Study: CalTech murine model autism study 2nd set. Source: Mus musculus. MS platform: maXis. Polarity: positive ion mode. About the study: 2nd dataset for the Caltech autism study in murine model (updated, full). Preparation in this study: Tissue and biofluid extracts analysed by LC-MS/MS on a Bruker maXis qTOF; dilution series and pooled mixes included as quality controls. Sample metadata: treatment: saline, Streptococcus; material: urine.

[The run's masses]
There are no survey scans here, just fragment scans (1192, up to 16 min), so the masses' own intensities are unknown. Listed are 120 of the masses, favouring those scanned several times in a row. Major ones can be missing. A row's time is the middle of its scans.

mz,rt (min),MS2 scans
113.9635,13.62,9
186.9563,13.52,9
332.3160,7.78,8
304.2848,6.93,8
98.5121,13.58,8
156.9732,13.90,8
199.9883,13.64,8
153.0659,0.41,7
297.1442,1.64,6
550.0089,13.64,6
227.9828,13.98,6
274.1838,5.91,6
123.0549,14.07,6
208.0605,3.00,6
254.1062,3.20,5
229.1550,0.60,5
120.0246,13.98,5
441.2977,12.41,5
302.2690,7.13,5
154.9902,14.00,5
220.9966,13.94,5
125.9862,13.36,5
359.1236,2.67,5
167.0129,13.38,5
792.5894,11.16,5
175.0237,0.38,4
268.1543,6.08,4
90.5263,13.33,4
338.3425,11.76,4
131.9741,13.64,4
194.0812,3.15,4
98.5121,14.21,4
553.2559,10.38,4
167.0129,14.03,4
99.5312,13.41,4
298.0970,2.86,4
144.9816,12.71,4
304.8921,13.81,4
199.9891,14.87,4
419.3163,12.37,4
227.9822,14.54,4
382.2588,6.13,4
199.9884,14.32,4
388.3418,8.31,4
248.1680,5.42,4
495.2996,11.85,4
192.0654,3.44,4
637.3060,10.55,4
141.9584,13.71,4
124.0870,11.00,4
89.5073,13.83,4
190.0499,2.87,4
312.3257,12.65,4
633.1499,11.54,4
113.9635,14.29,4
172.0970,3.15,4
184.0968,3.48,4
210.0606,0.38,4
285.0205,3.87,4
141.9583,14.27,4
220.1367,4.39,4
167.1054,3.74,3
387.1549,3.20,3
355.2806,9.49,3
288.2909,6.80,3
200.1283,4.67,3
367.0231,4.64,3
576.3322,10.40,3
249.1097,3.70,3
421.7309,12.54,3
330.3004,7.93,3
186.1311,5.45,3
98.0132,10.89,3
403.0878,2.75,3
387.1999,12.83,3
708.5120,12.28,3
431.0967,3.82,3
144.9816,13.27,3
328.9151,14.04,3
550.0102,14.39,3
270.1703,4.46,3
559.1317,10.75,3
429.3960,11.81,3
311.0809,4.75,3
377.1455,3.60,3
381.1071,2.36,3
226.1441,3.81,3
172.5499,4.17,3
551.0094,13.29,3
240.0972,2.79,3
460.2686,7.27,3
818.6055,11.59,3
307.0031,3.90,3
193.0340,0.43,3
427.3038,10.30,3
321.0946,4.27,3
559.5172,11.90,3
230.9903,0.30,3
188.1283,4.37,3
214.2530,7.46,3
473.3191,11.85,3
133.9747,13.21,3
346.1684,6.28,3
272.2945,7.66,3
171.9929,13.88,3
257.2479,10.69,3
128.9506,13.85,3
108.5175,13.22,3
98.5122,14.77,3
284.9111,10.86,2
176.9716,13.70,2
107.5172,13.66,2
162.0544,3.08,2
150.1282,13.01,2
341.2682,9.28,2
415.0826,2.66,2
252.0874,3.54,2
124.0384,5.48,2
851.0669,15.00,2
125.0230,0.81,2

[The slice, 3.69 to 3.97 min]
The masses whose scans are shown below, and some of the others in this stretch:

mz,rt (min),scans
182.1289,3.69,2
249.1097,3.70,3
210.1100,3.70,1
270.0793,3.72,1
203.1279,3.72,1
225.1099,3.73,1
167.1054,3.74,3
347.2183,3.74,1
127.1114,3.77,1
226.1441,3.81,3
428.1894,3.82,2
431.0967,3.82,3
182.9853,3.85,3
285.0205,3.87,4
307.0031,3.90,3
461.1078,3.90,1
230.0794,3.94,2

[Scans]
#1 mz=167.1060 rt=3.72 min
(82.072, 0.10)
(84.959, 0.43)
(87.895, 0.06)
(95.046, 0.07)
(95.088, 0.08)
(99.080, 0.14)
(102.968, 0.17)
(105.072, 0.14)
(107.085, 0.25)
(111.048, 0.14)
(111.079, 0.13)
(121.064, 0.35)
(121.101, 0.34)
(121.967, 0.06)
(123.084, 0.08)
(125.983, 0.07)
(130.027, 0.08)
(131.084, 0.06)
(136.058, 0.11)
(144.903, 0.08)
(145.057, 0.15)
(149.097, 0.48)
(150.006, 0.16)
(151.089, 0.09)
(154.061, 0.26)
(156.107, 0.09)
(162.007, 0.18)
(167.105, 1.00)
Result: Ion formula C10H15O2+; adduct and structure open.

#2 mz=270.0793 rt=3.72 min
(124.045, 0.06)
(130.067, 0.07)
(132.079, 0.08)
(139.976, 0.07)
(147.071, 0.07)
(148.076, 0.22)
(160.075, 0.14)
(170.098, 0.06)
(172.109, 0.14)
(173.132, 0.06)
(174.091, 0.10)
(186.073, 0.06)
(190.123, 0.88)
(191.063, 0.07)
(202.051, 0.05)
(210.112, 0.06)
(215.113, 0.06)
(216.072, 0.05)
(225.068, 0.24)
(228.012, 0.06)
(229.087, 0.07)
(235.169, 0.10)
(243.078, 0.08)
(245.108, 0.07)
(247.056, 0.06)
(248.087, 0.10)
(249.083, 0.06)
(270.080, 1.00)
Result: Tentative formulas, best first: C12H16NO4S+ 0.34. Neutral losses: SO3 to 190.123.

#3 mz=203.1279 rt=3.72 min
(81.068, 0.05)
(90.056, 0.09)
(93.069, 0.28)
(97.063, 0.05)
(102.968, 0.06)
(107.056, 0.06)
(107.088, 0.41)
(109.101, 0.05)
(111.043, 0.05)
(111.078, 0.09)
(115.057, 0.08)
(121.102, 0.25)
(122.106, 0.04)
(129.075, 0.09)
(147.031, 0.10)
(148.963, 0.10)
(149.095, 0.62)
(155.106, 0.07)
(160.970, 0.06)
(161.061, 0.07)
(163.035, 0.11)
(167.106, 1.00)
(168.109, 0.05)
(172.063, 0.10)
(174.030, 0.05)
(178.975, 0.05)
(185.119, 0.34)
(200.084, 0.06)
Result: Ion formula C10H19O4+; adduct and structure open. A better scan would help confirm this. (p = 0.94).
Peaks:
93.069: C7H9+
109.101: C8H13+ (C2H6O4 lost)
111.043: C6H7O2+
121.102: C9H13+
149.095: C10H13O+ (3 H2O lost)
155.106: C9H15O2+ (CH4O2 lost)
167.106: C10H15O2+ (2 H2O lost)
185.119: C10H17O3+ (H2O lost)

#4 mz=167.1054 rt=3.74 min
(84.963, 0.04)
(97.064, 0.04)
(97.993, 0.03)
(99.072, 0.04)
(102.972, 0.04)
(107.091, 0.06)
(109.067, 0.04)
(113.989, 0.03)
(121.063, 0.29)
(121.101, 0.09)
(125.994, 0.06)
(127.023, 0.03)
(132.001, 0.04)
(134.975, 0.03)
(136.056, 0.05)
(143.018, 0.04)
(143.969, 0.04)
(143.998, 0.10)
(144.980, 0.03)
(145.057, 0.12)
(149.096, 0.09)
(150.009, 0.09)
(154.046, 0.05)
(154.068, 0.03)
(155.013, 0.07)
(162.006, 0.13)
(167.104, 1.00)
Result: Neutral losses: CH2O2 to 121.101, C2H6O to 121.063.

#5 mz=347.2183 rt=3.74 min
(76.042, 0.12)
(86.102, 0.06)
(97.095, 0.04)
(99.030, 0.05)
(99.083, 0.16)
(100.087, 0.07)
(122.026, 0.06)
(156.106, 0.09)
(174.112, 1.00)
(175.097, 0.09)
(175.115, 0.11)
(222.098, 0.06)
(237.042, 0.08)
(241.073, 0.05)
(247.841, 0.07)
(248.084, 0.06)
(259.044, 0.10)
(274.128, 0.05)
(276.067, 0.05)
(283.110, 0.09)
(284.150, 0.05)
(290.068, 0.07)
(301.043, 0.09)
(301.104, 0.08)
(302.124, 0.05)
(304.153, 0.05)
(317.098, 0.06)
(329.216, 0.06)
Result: Ion formula probably C16H31N2O6+. (p = 0.67).
Peaks:
174.112: C8H16NO3+
175.097: C8H15O4+
222.098: C8H16NO6+
274.128: C12H20NO6+ (C4H11N lost)
284.150: C14H22NO5+

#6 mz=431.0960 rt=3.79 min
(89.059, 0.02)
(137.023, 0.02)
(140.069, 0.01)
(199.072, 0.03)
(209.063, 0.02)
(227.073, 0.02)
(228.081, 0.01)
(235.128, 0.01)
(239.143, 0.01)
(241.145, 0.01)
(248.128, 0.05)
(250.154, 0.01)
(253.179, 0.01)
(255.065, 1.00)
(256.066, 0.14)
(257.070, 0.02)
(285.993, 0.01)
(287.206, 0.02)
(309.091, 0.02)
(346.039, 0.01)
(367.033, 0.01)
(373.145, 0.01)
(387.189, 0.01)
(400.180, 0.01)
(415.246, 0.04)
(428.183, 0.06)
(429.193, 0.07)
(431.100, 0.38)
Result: Ion formula probably C21H19O10+. A better scan would help confirm this. (p = 0.73).
Possible structures for C21H18O10 [M+H]+ (probability):
daidzein-7-o-glucuronide, O=C(O)C1OC(Oc2ccc3c(=O)c(-c4ccc(O)cc4)coc3c2)C(O)C(O)C1O (0.29)
Daidzein 4'-O-glucuronide, O=C(O)C1OC(Oc2ccc(-c3coc4cc(O)ccc4c3=O)cc2)C(O)C(O)C1O (0.03)
other (0.68)
Peaks:
255.065: C15H11O4+
431.100: precursor

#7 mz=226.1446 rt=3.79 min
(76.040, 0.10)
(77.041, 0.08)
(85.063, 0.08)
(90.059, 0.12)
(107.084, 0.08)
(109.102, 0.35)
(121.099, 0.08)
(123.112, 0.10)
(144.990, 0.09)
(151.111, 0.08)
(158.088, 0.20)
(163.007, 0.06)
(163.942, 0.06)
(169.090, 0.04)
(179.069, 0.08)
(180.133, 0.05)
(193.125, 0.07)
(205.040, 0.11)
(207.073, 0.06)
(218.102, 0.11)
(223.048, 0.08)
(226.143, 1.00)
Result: Ion formula probably C12H20NO3+.

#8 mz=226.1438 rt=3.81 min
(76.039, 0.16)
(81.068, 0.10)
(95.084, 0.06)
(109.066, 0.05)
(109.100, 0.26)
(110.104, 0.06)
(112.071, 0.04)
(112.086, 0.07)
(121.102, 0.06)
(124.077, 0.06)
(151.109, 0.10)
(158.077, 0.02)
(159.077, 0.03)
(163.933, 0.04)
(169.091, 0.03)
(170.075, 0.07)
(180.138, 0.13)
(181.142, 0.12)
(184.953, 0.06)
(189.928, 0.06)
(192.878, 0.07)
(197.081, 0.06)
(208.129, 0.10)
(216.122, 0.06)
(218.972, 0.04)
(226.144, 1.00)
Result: C12H20NO3+; most likely C12H19NO3 as [M+H]+. No structure assigned.

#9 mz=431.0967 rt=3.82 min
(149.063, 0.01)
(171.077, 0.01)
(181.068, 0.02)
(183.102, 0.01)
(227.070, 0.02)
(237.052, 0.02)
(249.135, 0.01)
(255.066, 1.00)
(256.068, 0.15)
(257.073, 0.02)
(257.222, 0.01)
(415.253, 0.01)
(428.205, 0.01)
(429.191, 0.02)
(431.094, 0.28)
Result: C21H19O10+; most likely C21H18O10 as [M+H]+. No structure assigned. A better scan would help confirm this. (p = 0.84).
Possible structures for C21H18O10 [M+H]+ (probability):
daidzein-7-o-glucuronide, O=C(O)C1OC(Oc2ccc3c(=O)c(-c4ccc(O)cc4)coc3c2)C(O)C(O)C1O (0.37)
Daidzein 4'-O-glucuronide, O=C(O)C1OC(Oc2ccc(-c3coc4cc(O)ccc4c3=O)cc2)C(O)C(O)C1O (0.04)
other (0.59)
Peaks:
255.066: C15H11O4+
431.094: precursor

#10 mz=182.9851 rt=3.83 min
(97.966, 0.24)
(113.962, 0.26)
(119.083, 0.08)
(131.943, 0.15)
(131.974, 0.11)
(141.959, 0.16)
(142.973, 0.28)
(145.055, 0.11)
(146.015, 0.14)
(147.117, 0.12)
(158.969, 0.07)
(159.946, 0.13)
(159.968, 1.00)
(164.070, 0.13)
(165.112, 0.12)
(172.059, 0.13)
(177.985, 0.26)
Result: Likely inorganic or metal-containing ion. A better scan would help confirm this. (p = 0.77)

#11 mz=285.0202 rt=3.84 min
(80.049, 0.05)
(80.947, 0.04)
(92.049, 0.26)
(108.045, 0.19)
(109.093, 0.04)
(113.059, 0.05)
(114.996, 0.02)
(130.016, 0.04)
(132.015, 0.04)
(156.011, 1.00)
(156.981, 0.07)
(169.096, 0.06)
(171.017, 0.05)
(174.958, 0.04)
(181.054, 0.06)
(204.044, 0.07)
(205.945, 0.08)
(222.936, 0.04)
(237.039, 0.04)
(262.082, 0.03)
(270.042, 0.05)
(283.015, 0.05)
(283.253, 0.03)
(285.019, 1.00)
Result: [M+H]+ of C10H9ClN4O2S; probably Sulfachloropyridazine, Nc1ccc(S(=O)(=O)Nc2ccc(Cl)nn2)cc1 or a near isomer. (p = 0.90). Likely class: Benzene and substituted derivatives.
Possible structures for C10H9ClN4O2S [M+H]+ (probability):
Sulfachloropyridazine, Nc1ccc(S(=O)(=O)Nc2ccc(Cl)nn2)cc1 (0.43)
Sulfaclozine, Nc1ccc(S(=O)(=O)Nc2cncc(Cl)n2)cc1 (0.04)
other (0.53)
Peaks:
80.049: C5H6N+
92.049: C6H6N+
108.045: C6H6NO+
113.059: C6H9O2+
285.019: precursor

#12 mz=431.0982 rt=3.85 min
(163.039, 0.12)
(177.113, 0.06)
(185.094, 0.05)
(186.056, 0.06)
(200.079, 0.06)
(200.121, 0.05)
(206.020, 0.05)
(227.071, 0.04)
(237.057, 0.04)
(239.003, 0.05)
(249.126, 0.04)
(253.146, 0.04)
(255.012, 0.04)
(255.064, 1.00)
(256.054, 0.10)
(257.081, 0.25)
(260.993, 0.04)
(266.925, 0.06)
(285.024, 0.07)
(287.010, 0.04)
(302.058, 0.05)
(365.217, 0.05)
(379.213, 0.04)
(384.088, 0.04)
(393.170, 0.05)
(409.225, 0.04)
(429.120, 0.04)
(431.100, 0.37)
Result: Ion formula probably C21H19O10+. (p = 0.82).
Peaks:
163.039: C9H7O3+
239.003: C6H7O10+
255.064: C15H11O4+
257.081: C15H13O4+
285.024: C11H9O9+
431.100: precursor

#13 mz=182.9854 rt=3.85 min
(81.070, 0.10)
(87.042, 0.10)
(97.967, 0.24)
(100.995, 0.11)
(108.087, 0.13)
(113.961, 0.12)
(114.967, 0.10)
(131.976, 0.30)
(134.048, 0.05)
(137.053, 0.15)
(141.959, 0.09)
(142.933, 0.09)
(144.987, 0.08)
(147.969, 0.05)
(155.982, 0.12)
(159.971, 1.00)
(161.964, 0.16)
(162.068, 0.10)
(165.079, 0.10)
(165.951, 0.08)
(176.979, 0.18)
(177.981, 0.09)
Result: Likely inorganic or metal-containing ion. A better scan would help confirm this. (p = 0.77)

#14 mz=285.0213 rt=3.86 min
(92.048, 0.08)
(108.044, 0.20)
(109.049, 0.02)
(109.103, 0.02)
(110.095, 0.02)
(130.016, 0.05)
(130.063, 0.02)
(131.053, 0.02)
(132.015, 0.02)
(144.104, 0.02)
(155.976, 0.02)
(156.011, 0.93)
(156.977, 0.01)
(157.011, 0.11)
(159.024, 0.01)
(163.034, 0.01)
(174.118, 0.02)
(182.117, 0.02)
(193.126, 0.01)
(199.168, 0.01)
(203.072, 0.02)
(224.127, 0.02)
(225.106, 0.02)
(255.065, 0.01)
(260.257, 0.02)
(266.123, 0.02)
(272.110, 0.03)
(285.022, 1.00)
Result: [M+H]+ of C10H9ClN4O2S; best candidate, uncertain: Sulfachloropyridazine, Nc1ccc(S(=O)(=O)Nc2ccc(Cl)nn2)cc1. (p = 0.53). Likely class: Benzene and substituted derivatives. A better scan would help confirm this.
Possible structures for C10H9ClN4O2S [M+H]+ (probability):
Sulfachloropyridazine, Nc1ccc(S(=O)(=O)Nc2ccc(Cl)nn2)cc1 (0.53)
Sulfaclozine, Nc1ccc(S(=O)(=O)Nc2cncc(Cl)n2)cc1 (0.31)
sulfachlorpyrazine, Nc1ccc(S(=O)(=O)Nc2cnc(Cl)cn2)cc1 (0.03)
other (0.13)
Peaks:
108.044: C6H6NO+
130.016: C4H5ClN3+
156.011: C6H6NO2S+
285.022: precursor

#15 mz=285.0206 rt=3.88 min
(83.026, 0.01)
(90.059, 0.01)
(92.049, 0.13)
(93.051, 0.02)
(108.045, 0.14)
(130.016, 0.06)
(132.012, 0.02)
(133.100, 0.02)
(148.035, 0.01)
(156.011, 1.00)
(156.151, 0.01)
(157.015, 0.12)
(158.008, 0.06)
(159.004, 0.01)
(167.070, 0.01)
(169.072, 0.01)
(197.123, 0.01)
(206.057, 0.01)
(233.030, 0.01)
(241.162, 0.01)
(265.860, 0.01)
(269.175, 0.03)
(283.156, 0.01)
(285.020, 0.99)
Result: [M+H]+ of C10H9ClN4O2S: Sulfachloropyridazine, Nc1ccc(S(=O)(=O)Nc2ccc(Cl)nn2)cc1, or an isomer much like it. (p = 0.93).
Possible structures for C10H9ClN4O2S [M+H]+ (probability):
Sulfachloropyridazine, Nc1ccc(S(=O)(=O)Nc2ccc(Cl)nn2)cc1 (0.45)
Sulfaclozine, Nc1ccc(S(=O)(=O)Nc2cncc(Cl)n2)cc1 (0.04)
other (0.51)
Peaks:
92.049: C6H6N+
108.045: C6H6NO+
130.016: C4H5ClN3+
156.011: C6H6NO2S+
285.020: precursor

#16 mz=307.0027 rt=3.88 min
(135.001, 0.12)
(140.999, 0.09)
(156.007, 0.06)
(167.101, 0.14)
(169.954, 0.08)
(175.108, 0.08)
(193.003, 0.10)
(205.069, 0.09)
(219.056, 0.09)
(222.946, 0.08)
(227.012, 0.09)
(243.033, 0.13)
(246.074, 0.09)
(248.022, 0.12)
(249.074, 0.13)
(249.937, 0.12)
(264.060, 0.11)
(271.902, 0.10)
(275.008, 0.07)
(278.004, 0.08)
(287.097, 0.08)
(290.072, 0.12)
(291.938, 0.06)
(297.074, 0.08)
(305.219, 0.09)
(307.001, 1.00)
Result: Comes out with scan 11, and together they fit one molecule, C10H9ClN4O2S, as [M+H]+ there and [M+Na]+ here. The ion is then C10H9ClN4NaO2S+.

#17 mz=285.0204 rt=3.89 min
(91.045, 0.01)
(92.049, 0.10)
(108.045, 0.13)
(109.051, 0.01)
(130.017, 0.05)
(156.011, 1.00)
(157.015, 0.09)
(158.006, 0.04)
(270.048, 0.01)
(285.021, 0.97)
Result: [M+H]+ of C10H9ClN4O2S: Sulfachloropyridazine, Nc1ccc(S(=O)(=O)Nc2ccc(Cl)nn2)cc1, or an isomer much like it. (p = 0.95). Likely class: Benzene and substituted derivatives.
Possible structures for C10H9ClN4O2S [M+H]+ (probability):
Sulfachloropyridazine, Nc1ccc(S(=O)(=O)Nc2ccc(Cl)nn2)cc1 (0.46)
Sulfaclozine, Nc1ccc(S(=O)(=O)Nc2cncc(Cl)n2)cc1 (0.04)
other (0.50)
Peaks:
92.049: C6H6N+
108.045: C6H6NO+
130.017: C4H5ClN3+
156.011: C6H6NO2S+
285.021: precursor

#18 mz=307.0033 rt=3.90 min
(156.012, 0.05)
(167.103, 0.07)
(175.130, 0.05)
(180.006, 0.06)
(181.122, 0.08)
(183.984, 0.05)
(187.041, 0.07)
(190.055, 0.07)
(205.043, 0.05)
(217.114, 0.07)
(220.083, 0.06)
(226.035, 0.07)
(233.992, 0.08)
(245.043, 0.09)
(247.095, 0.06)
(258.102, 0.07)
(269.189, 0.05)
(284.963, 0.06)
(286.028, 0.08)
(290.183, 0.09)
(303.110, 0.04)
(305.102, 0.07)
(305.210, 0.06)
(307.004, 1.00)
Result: Comes out with scan 11, and the two masses fit one molecule, C10H9ClN4O2S, as [M+H]+ there and [M+Na]+ here. That would make the ion C10H9ClN4NaO2S+.

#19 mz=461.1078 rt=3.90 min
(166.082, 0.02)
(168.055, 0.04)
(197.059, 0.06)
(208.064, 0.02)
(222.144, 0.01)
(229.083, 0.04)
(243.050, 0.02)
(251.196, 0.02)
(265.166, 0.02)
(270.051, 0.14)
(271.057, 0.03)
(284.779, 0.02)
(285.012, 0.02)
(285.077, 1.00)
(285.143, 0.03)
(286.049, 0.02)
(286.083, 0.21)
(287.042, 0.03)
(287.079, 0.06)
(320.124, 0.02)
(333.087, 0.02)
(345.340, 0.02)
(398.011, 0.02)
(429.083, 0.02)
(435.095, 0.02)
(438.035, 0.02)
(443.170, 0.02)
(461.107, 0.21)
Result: C22H21O11+; most likely C22H20O11 as [M+H]+. No structure assigned. (p = 0.93).
Peaks:
197.059: C13H9O2+
270.051: C15H10O5+•
285.077: C16H13O5+
461.107: precursor

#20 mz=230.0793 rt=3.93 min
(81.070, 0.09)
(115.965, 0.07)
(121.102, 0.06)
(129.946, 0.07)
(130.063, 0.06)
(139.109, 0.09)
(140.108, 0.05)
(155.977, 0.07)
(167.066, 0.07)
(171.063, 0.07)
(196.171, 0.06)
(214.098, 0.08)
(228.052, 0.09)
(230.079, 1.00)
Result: Ion formula C11H13NNaO3+; adduct and structure open. Another ion of the same compound would help confirm this.

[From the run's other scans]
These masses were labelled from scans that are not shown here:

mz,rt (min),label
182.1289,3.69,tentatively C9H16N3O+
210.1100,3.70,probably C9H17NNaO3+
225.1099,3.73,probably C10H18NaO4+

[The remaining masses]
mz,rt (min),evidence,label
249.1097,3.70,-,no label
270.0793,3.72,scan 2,no label
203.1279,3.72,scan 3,probably C10H19O4+
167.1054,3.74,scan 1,probably C10H15O2+
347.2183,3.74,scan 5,tentatively C16H31N2O6+
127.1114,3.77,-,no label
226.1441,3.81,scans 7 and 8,probably C12H19NO3 [M+H]+
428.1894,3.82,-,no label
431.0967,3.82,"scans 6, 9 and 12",probably C21H18O10 [M+H]+
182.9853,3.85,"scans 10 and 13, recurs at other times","probably an inorganic or metal-containing ion (perhaps background, or a peak's tail)"
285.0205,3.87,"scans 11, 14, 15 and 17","likely Sulfachloropyridazine or an isomer, C10H9ClN4O2S [M+H]+, often an added standard"
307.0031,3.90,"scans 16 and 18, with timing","probably [M+Na]+ of the molecule that gives 285.0205 (likely Sulfachloropyridazine or an isomer), often an added standard"
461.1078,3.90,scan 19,probably C22H20O11 [M+H]+
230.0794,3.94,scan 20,probably C11H13NNaO3+

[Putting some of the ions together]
- At 3.87 min, 2 masses probably come from one molecule, likely Sulfachloropyridazine or an isomer (C10H9ClN4O2S), often an added standard: 285.0205 [M+H]+ and 307.0031 [M+Na]+.